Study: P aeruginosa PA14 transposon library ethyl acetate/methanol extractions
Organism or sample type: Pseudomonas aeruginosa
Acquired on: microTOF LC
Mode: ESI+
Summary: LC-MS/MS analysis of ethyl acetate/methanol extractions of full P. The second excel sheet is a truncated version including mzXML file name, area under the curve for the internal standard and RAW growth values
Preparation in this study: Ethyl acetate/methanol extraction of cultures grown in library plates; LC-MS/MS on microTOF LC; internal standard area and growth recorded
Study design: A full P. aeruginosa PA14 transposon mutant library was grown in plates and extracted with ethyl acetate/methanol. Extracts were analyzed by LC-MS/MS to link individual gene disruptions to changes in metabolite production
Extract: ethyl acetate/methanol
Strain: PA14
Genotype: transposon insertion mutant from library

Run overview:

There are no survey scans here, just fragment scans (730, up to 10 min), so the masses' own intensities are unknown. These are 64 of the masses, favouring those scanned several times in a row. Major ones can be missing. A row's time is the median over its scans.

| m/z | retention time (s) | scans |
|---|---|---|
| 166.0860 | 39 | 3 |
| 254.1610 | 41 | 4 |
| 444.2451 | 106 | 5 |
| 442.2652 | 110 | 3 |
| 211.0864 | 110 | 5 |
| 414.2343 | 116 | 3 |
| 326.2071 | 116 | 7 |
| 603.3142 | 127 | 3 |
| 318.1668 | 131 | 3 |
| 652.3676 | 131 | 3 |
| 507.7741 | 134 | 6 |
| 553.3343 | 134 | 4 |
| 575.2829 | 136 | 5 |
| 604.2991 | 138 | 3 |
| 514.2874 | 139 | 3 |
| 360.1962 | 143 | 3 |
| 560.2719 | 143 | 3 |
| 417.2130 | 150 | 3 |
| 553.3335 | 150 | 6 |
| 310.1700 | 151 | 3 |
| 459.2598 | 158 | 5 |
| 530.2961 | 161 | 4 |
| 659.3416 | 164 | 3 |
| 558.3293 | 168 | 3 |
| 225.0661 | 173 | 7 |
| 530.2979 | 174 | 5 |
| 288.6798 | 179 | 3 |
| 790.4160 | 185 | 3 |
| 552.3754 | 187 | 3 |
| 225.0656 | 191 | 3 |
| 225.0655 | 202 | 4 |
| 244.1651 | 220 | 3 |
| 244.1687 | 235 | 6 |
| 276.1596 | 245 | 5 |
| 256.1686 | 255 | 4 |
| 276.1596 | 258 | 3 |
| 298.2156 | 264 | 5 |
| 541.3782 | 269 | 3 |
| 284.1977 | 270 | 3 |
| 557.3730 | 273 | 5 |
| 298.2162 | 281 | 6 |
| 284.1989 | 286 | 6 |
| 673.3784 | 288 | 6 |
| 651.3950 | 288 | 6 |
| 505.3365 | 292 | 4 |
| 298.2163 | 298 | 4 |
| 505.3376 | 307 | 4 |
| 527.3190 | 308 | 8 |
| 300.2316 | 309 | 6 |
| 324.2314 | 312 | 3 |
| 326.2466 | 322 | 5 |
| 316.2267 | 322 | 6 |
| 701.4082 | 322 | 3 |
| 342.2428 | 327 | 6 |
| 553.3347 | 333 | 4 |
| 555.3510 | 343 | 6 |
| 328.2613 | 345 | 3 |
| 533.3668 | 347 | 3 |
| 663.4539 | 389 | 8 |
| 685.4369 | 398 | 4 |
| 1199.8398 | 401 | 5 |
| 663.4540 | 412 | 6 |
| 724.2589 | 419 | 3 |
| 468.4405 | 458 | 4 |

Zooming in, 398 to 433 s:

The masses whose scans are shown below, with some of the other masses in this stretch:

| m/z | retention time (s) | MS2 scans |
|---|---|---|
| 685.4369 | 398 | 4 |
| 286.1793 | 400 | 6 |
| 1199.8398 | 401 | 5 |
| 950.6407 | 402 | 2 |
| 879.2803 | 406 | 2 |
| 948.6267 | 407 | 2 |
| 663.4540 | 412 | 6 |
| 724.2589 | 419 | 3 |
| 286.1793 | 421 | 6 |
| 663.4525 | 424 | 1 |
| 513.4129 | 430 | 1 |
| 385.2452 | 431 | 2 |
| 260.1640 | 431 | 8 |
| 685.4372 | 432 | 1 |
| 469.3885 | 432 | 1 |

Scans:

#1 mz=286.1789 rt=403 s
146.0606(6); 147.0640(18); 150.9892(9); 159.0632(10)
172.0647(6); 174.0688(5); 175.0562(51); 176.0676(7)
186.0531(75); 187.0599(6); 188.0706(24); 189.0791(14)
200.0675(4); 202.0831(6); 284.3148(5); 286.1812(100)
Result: Likely formula C18H23NO2 ([M+H]+, ion C18H24NO2+). Likely class: Quinolines and derivatives. A better scan would help confirm this.
Peak formulas, by exact mass: 146.0606: C9H8NO+ | 186.0531: C11H8NO2+ | 188.0706: C11H10NO2+ loss of C7H14 | 286.1812: precursor

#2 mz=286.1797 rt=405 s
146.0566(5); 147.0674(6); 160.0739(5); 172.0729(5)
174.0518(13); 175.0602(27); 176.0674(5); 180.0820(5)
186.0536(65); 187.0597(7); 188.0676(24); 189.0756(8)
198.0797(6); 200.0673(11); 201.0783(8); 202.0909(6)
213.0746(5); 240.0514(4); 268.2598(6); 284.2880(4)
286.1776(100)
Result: Best ion formula, uncertain: C18H24NO2+. A better scan would help confirm this.

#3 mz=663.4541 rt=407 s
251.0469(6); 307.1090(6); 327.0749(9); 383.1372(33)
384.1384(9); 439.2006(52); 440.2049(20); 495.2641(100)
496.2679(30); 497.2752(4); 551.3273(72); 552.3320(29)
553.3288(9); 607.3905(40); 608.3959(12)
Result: [M+H]+ of C42H63O4P; best candidate, uncertain: Tris(2,4-di-tert-butylphenyl)phosphate, CC(C)(C)c1ccc(OP(=O)(Oc2ccc(C(C)(C)C)cc2C(C)(C)C)Oc2ccc(C(C)(C)C)cc2C(C)(C)C)c(C(C)(C)C)c1. Likely class: Organic phosphoric acids and derivatives.
Chance of each structure for C42H63O4P [M+H]+: 63% Tris(2,4-di-tert-butylphenyl)phosphate, CC(C)(C)c1ccc(OP(=O)(Oc2ccc(C(C)(C)C)cc2C(C)(C)C)Oc2ccc(C(C)(C)C)cc2C(C)(C)C)c(C(C)(C)C)c1 | 37% not listed
Peak formulas, by exact mass: 327.0749: C18H16O4P+ | 383.1372: C22H24O4P+ | 439.2006: C26H32O4P+ | 495.2641: C30H40O4P+ | 551.3273: C34H48O4P+ | 607.3905: C38H56O4P+ loss of C4H8

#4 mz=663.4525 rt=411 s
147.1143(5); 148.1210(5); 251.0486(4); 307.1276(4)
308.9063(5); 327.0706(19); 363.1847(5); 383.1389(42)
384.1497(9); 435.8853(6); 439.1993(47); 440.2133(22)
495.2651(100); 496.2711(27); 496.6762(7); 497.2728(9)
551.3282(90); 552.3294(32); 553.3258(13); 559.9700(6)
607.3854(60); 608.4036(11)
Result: Likely Tris(2,4-di-tert-butylphenyl)phosphate, CC(C)(C)c1ccc(OP(=O)(Oc2ccc(C(C)(C)C)cc2C(C)(C)C)Oc2ccc(C(C)(C)C)cc2C(C)(C)C)c(C(C)(C)C)c1 (C42H63O4P, [M+H]+).
Chance of each structure for C42H63O4P [M+H]+: 88% Tris(2,4-di-tert-butylphenyl)phosphate, CC(C)(C)c1ccc(OP(=O)(Oc2ccc(C(C)(C)C)cc2C(C)(C)C)Oc2ccc(C(C)(C)C)cc2C(C)(C)C)c(C(C)(C)C)c1 | 12% not listed
Peak formulas, by exact mass: 383.1389: C22H24O4P+ | 439.1993: C26H32O4P+ | 495.2651: C30H40O4P+ | 551.3282: C34H48O4P+ | 607.3854: C38H56O4P+ loss of C4H8

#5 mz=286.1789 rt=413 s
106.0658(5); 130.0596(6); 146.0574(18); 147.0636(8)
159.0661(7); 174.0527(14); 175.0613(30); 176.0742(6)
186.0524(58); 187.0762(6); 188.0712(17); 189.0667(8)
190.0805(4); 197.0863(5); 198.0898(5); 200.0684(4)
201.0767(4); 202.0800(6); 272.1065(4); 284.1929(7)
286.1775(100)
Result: Likely formula C18H23NO2 ([M+H]+, ion C18H24NO2+).

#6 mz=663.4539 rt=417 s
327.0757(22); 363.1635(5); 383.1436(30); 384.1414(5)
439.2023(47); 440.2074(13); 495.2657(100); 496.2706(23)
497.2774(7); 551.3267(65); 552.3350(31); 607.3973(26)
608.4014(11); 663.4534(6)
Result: Likely Tris(2,4-di-tert-butylphenyl)phosphate, CC(C)(C)c1ccc(OP(=O)(Oc2ccc(C(C)(C)C)cc2C(C)(C)C)Oc2ccc(C(C)(C)C)cc2C(C)(C)C)c(C(C)(C)C)c1 (C42H63O4P, [M+H]+).
Chance of each structure for C42H63O4P [M+H]+: 83% Tris(2,4-di-tert-butylphenyl)phosphate, CC(C)(C)c1ccc(OP(=O)(Oc2ccc(C(C)(C)C)cc2C(C)(C)C)Oc2ccc(C(C)(C)C)cc2C(C)(C)C)c(C(C)(C)C)c1 | 17% not listed
Peak formulas, by exact mass: 327.0757: C18H16O4P+ | 383.1436: C22H24O4P+ | 439.2023: C26H32O4P+ | 495.2657: C30H40O4P+ | 497.2774: C30H42O4P+ | 551.3267: C34H48O4P+ | 607.3973: C38H56O4P+ loss of C4H8 | 663.4534: precursor

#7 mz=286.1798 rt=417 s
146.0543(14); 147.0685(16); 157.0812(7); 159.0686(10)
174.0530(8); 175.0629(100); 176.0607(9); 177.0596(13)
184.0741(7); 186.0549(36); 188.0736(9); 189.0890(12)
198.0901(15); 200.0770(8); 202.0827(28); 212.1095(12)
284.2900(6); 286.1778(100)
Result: Best ion formula, uncertain: C18H24NO2+.
Chance of each structure for C18H23NO2 [M+H]+: 11% 1-hydroxy-2-(non-1-en-1-yl)quinolin-4-one, CCCCCCCC=Cc1cc(=O)c2ccccc2n1O | 5% 1-hydroxy-2-[(E)-non-2-enyl]quinolin-4-one, CCCCCCC=CCc1cc(=O)c2ccccc2n1O | 84% not listed
Peak formulas, by exact mass: 174.0530: C10H8NO2+ | 186.0549: C11H8NO2+ | 189.0890: C12H13O2+ loss of C6H11N | 198.0901: C13H12NO+ loss of C5H12O | 286.1778: precursor

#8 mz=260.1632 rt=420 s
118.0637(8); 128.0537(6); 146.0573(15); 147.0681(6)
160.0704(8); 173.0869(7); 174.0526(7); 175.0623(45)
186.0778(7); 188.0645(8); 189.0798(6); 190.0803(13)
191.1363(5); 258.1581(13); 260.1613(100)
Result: Likely formula C16H21NO2 ([M+H]+, ion C16H22NO2+).

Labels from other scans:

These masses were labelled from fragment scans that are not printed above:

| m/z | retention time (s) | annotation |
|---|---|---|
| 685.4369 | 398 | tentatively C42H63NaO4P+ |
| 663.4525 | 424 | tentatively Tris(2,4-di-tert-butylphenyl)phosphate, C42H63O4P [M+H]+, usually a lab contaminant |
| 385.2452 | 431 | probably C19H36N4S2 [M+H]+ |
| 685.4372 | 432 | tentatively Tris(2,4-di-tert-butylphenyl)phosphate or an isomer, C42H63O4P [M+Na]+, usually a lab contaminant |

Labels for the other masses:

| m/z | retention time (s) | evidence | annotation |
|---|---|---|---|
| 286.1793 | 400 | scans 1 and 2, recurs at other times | probably C18H23NO2 [M+H]+ (perhaps background, or a peak's tail) |
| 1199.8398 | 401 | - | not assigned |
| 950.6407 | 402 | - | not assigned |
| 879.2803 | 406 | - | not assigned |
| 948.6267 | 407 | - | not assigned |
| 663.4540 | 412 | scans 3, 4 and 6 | likely Tris(2,4-di-tert-butylphenyl)phosphate, C42H63O4P [M+H]+, usually a lab contaminant |
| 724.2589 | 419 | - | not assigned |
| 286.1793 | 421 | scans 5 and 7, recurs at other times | probably C18H23NO2 [M+H]+ (perhaps background, or a peak's tail) |
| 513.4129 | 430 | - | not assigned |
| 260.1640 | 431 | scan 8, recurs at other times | probably C16H21NO2 [M+H]+ (perhaps background, or a peak's tail) |
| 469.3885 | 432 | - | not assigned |